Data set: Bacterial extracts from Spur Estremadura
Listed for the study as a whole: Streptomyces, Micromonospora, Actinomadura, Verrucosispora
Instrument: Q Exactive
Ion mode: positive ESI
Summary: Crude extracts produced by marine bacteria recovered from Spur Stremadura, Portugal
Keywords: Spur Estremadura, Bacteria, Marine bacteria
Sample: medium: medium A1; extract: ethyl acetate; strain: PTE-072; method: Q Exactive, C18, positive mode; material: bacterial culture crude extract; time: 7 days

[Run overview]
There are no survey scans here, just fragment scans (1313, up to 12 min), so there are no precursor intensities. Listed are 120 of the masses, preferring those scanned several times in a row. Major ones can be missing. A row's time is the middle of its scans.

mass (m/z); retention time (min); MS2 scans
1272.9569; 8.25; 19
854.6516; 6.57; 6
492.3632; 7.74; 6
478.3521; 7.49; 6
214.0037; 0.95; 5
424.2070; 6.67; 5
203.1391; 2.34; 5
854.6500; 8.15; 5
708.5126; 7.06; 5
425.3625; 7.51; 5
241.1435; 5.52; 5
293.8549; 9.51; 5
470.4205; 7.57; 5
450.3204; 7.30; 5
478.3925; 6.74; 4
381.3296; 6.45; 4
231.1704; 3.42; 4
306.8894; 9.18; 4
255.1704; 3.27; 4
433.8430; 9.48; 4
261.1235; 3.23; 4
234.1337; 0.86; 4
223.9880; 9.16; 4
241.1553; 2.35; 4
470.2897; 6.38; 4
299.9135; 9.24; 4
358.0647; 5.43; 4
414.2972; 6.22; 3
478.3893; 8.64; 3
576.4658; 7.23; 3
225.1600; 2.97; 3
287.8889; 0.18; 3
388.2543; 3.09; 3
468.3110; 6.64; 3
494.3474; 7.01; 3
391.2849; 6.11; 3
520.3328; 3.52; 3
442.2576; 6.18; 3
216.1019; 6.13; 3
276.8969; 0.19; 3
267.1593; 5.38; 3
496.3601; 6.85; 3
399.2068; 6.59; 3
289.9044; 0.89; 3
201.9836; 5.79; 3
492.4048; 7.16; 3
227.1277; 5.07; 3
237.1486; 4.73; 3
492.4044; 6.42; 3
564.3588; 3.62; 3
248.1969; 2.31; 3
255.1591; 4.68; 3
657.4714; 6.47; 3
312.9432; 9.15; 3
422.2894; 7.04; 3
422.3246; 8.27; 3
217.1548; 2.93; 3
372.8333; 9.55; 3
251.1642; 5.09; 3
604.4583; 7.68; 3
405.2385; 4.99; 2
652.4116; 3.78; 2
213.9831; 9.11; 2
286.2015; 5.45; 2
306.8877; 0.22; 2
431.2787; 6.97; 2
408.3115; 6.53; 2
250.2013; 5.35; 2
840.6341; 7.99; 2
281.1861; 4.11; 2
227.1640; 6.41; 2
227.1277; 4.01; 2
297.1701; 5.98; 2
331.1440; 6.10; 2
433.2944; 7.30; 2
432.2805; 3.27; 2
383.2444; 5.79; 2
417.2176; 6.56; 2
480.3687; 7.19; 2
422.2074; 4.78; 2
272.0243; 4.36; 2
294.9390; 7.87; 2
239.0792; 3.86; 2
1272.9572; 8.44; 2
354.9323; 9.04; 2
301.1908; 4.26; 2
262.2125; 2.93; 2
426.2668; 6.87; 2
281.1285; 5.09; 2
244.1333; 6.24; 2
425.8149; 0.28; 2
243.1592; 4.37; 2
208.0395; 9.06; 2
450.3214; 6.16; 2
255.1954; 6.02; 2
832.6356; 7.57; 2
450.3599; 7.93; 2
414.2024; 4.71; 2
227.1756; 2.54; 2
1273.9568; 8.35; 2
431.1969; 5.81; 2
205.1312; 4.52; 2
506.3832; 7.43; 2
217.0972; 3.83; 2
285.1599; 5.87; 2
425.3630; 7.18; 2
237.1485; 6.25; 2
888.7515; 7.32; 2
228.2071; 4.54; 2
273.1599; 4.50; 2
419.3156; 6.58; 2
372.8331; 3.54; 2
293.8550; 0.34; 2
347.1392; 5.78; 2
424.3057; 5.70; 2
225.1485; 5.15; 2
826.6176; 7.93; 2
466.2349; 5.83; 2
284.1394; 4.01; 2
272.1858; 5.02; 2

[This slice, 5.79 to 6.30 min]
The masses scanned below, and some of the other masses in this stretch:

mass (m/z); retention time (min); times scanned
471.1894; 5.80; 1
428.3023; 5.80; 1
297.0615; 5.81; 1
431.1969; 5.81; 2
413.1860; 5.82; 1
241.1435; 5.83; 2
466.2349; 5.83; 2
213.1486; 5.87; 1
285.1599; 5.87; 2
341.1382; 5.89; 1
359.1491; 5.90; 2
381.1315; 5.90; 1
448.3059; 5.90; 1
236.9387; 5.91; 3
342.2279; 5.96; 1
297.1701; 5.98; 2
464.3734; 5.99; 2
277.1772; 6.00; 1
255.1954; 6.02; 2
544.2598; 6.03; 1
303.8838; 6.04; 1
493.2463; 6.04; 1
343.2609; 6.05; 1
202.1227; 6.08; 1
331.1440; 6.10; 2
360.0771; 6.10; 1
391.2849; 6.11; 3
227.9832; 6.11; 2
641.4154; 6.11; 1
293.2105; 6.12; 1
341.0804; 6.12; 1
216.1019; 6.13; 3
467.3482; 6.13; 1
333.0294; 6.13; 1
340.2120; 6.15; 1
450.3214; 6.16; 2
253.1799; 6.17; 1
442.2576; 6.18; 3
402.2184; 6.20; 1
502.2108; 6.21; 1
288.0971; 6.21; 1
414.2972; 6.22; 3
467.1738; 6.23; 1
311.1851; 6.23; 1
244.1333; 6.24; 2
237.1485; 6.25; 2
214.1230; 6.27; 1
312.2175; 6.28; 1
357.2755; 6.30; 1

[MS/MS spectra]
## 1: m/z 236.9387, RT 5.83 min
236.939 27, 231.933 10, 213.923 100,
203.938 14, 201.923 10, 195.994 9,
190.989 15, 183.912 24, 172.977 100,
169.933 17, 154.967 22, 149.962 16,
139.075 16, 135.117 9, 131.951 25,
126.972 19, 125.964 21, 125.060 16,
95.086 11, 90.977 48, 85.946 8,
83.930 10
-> Reads as inorganic or metal-containing ion.

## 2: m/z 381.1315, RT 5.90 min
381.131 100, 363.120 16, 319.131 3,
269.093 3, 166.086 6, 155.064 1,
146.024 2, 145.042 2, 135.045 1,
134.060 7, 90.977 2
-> Ion formula probably C20H22NaO6+. A better scan would help confirm this.

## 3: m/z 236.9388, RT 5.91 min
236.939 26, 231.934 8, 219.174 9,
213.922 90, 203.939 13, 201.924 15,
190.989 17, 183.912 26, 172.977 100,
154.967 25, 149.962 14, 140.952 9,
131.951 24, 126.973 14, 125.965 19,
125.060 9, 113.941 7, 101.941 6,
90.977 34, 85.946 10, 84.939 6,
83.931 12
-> Reads as inorganic or metal-containing ion.

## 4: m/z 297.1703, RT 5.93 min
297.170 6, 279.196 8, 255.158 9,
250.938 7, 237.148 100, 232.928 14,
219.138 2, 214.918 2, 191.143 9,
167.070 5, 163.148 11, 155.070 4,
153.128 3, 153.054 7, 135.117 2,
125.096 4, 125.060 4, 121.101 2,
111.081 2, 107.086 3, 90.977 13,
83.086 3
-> C16H25O5+; most likely C16H24O5 as [M+H]+. No structure assigned.
Peak assignments: 125.060: C7H9O2+ | 125.096: C8H13O+ | 153.054: C8H9O3+ | 163.148: C12H19+ | 167.070: C9H11O3+ | 191.143: C13H19O+ | 237.148: C14H21O3+ (C2H4O2 lost) | 297.170: precursor

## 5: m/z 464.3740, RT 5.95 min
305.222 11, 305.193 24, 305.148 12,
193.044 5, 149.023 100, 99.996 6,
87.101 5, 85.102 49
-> C28H50NO4+; most likely C28H46O4 as [M+NH4]+. No structure assigned. Class: Benzene and substituted derivatives.
Chance of each structure for C28H46O4 [M+NH4]+: Didecyl phthalate, CCCCCCCCCCOC(=O)c1ccccc1C(=O)OCCCCCCCCCC: 43% | none of these: 57%
Peak assignments: 85.102: C6H13+ | 149.023: C8H5O3+

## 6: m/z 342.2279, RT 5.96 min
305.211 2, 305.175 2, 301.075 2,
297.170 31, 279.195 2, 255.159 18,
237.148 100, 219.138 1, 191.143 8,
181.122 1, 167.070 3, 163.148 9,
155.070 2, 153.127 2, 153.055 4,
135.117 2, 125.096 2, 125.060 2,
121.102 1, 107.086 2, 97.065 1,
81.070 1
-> Ion formula probably C18H32NO5+.
Peak assignments: 163.148: C12H19+ | 191.143: C13H19O+ | 237.148: C14H21O3+ | 255.159: C14H23O4+ (C4H9NO lost) | 297.170: C16H25O5+ (C2H7N lost)

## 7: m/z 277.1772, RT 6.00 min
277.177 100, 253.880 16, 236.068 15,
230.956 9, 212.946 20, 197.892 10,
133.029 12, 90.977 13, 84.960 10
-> Ion formula probably C15H26NaO3+. A better scan would help confirm this.

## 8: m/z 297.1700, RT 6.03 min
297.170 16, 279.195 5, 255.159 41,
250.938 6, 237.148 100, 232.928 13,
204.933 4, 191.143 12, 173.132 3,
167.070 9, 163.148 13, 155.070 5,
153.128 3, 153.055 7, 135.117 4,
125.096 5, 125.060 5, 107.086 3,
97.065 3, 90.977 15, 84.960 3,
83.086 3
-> C16H25O5+; most likely C16H24O5 as [M+H]+. No structure assigned.
Peak assignments: 125.060: C7H9O2+ | 125.096: C8H13O+ | 135.117: C10H15+ | 153.055: C8H9O3+ | 155.070: C8H11O3+ | 163.148: C12H19+ | 167.070: C9H11O3+ | 191.143: C13H19O+ | 237.148: C14H21O3+ (C2H4O2 lost) | 255.159: C14H23O4+ (C2H2O lost) | 297.170: precursor

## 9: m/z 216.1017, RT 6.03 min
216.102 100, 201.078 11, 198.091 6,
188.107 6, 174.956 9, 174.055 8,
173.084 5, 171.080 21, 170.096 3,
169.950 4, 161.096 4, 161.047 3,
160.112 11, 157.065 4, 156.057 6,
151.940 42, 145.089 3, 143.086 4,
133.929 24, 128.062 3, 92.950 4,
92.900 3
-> Composition C13H14NO2+; not identified further.

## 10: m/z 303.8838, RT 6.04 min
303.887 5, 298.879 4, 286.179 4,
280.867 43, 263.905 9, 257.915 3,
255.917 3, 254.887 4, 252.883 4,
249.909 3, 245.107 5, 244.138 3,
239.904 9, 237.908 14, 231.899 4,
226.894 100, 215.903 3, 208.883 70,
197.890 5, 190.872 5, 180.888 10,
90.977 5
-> Reads as inorganic or metal-containing ion.

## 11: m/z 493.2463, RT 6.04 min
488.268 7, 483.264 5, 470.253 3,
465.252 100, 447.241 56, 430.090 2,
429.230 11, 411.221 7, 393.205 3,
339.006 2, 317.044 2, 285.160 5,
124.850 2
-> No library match. Candidate ion formulas, none certain: C25H38N2O6P+, score 0.18. Mass differences fit CO to 465.252, CH2O2 to 447.241, CH2O2 + H2O to 429.230.

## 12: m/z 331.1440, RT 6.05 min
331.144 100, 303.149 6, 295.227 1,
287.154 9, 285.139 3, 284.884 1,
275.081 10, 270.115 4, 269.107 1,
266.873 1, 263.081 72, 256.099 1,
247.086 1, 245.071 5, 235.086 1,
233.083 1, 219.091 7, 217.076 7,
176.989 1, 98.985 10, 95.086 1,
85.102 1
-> C21H19N2O2+; most likely C21H18N2O2 as [M+H]+. No structure assigned.
Peak assignments: 217.076: C15H9N2+ | 219.091: C15H11N2+ | 245.071: C16H9N2O+ (C5H10O lost) | 263.081: C16H11N2O2+ (C5H8 lost) | 275.081: C17H11N2O2+ (C4H8 lost) | 285.139: C20H17N2+ (CH2O2 lost) | 287.154: C20H19N2+ (CO2 lost) | 303.149: C20H19N2O+ (CO lost) | 331.144: precursor

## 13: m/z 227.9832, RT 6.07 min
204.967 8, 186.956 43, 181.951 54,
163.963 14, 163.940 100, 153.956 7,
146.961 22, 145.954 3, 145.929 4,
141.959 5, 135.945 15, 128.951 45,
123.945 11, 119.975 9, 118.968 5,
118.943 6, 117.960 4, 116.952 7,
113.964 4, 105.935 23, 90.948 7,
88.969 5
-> Reads as inorganic or metal-containing ion.

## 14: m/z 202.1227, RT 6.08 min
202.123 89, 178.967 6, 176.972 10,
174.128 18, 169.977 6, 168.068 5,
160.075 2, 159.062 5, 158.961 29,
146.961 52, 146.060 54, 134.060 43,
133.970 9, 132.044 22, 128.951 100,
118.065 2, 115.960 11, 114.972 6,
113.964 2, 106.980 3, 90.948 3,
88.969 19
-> Ion formula probably C13H16NO+.

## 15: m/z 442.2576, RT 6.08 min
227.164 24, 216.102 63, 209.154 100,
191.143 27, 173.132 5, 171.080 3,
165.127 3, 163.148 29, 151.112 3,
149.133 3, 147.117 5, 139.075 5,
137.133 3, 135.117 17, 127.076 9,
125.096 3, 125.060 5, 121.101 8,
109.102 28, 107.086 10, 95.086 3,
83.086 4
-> Ion formula probably C26H36NO5+.
Peak assignments: 107.086: C8H11+ | 109.102: C8H13+ | 121.101: C9H13+ | 125.060: C7H9O2+ | 127.076: C7H11O2+ | 135.117: C10H15+ | 139.075: C8H11O2+ | 147.117: C11H15+ | 163.148: C12H19+ | 173.132: C13H17+ | 191.143: C13H19O+ | 209.154: C13H21O2+ | 216.102: C13H14NO2+ | 227.164: C13H23O3+

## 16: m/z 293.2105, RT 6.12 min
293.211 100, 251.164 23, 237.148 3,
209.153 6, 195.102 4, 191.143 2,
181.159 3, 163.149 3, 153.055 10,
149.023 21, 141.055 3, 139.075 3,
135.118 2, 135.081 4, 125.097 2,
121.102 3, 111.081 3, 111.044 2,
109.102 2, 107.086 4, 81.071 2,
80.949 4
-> Ion formula probably C18H29O3+.
Peak assignments: 81.071: C6H9+ | 107.086: C8H11+ | 109.102: C8H13+ | 111.044: C6H7O2+ | 111.081: C7H11O+ | 121.102: C9H13+ | 125.097: C8H13O+ | 135.081: C9H11O+ | 135.118: C10H15+ | 139.075: C8H11O2+ | 141.055: C7H9O3+ | 153.055: C8H9O3+ | 163.149: C12H19+ | 181.159: C12H21O+ | 191.143: C13H19O+ | 195.102: C11H15O3+ (C7H14 lost) | 209.153: C13H21O2+ (C5H8O lost) | 237.148: C14H21O3+ (C4H8 lost) | 251.164: C15H23O3+ (C3H6 lost) | 293.211: precursor

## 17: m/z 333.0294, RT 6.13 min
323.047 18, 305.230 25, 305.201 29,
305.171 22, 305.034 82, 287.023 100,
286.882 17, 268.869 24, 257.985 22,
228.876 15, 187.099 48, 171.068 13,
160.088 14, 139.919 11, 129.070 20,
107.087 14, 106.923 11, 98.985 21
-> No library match. No confident formula. Mass differences fit CO to 305.034, CH2O2 to 287.023. Low-mass fragments fit 129.070 C10H9+.

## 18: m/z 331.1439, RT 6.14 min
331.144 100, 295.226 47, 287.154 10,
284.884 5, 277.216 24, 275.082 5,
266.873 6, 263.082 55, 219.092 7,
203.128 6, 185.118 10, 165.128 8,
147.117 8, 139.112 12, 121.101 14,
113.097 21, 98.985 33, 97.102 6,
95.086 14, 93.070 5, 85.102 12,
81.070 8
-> Composition C21H19N2O2+; not identified further. A better scan would help confirm this.

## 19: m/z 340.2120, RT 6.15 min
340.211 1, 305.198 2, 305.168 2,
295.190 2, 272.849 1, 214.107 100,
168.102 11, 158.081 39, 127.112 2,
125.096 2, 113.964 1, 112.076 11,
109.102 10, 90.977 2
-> Ion formula probably C18H30NO5+.
Peak assignments: 109.102: C8H13+ | 112.076: C6H10NO+ | 158.081: C7H12NO3+ | 168.102: C9H14NO2+ | 214.107: C10H16NO4+ | 340.211: precursor

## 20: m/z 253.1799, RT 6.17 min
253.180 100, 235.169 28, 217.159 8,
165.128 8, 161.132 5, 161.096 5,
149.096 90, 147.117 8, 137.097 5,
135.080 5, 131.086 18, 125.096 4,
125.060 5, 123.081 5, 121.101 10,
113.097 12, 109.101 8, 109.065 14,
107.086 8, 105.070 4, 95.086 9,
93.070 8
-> Composition C15H25O3+; not identified further.
Peak assignments: 93.070: C7H9+ | 95.086: C7H11+ | 105.070: C8H9+ | 107.086: C8H11+ | 109.065: C7H9O+ | 109.101: C8H13+ | 113.097: C7H13O+ | 121.101: C9H13+ | 123.081: C8H11O+ | 125.060: C7H9O2+ | 125.096: C8H13O+ | 131.086: C10H11+ | 135.080: C9H11O+ | 137.097: C9H13O+ | 147.117: C11H15+ | 149.096: C10H13O+ | 161.132: C12H17+ (C3H8O3 lost) | 165.128: C11H17O+ (C4H8O2 lost) | 217.159: C15H21O+ (2 H2O lost) | 235.169: C15H23O2+ (H2O lost) | 253.180: precursor

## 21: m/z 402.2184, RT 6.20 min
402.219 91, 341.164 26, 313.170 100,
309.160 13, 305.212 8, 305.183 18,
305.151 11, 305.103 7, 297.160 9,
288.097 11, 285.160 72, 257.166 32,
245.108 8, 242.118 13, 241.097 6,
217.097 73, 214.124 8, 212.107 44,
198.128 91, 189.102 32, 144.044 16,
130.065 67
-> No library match. Candidate ion formulas, none certain: C25H28N3O2+, score 0.14. Low-mass fragments fit 130.065 C9H8N+.

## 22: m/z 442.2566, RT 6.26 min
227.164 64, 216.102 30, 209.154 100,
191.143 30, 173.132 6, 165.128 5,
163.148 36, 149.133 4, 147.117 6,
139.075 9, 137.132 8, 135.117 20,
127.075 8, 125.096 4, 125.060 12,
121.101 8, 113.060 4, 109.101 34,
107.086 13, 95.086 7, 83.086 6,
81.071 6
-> Ion formula probably C26H36NO5+.
Peak assignments: 81.071: C6H9+ | 83.086: C6H11+ | 95.086: C7H11+ | 107.086: C8H11+ | 109.101: C8H13+ | 113.060: C6H9O2+ | 121.101: C9H13+ | 125.060: C7H9O2+ | 125.096: C8H13O+ | 127.075: C7H11O2+ | 135.117: C10H15+ | 137.132: C10H17+ | 139.075: C8H11O2+ | 147.117: C11H15+ | 149.133: C11H17+ | 163.148: C12H19+ | 165.128: C11H17O+ | 173.132: C13H17+ | 191.143: C13H19O+ | 209.154: C13H21O2+ | 216.102: C13H14NO2+ | 227.164: C13H23O3+

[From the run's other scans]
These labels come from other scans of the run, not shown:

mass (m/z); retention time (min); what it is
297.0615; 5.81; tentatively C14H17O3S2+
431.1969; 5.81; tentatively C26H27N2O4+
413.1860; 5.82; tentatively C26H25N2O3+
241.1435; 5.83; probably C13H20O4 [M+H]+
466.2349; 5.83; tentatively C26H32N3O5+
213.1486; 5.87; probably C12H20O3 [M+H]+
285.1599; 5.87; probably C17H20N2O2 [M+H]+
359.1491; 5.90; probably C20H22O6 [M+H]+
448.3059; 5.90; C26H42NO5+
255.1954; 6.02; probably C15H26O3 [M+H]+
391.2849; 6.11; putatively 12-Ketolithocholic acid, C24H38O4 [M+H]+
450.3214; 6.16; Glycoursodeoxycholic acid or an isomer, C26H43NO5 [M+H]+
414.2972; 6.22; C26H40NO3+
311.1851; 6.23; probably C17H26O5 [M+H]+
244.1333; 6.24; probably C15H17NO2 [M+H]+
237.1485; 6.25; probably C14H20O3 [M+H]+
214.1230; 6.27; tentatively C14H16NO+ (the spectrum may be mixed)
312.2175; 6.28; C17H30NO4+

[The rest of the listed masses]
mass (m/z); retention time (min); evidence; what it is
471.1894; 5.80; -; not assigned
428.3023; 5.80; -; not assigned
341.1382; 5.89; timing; probably [M+H-H2O]+ of the molecule that gives 359.1491 (C20H22O6)
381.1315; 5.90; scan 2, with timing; probably [M+Na]+ of the molecule that gives 359.1491 (C20H22O6)
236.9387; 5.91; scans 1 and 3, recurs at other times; probably an inorganic or metal-containing ion (perhaps background, or a peak's tail)
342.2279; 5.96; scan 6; tentatively C18H32NO5+
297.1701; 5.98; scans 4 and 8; probably C16H24O5 [M+H]+
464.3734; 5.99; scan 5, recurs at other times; probably C28H46O4 [M+NH4]+ (perhaps background, or a peak's tail)
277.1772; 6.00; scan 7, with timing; probably [M+Na]+ of the molecule that gives 255.1954 (C15H26O3)
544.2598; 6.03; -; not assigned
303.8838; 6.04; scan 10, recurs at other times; probably an inorganic or metal-containing ion (perhaps background, or a peak's tail)
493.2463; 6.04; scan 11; not assigned
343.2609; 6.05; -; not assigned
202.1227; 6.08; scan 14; tentatively C13H16NO+
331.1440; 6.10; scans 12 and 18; probably C21H18N2O2 [M+H]+
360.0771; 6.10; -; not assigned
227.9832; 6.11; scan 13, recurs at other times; probably an inorganic or metal-containing ion (perhaps background, or a peak's tail)
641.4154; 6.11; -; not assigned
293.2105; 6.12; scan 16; tentatively C18H29O3+
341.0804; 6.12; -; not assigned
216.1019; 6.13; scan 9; probably C13H14NO2+
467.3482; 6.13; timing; probably [M+NH4]+ of the molecule that gives 450.3214 (Glycoursodeoxycholic acid or an isomer)
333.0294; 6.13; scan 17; not assigned
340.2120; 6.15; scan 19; tentatively C18H30NO5+
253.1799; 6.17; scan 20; C15H25O3+
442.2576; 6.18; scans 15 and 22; tentatively C26H36NO5+
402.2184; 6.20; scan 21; not assigned
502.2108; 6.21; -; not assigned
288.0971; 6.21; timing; probably [M+2Na-H]+ of the molecule that gives 244.1333 (C15H17NO2)
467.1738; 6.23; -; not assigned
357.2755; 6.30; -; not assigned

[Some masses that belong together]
- At 5.90 min, 3 masses probably come from one molecule, C20H22O6: 359.1491 [M+H]+, 381.1315 [M+Na]+ and 341.1382 [M+H-H2O]+.
- At 6.02 min, 2 masses probably come from one molecule, C15H26O3: 255.1954 [M+H]+ and 277.1772 [M+Na]+.
- At 6.16 min, 2 masses probably come from one molecule, Glycoursodeoxycholic acid or an isomer (C26H43NO5): 450.3214 [M+H]+ and 467.3482 [M+NH4]+.
- At 6.24 min, 2 masses probably come from one molecule, C15H17NO2: 244.1333 [M+H]+ and 288.0971 [M+2Na-H]+.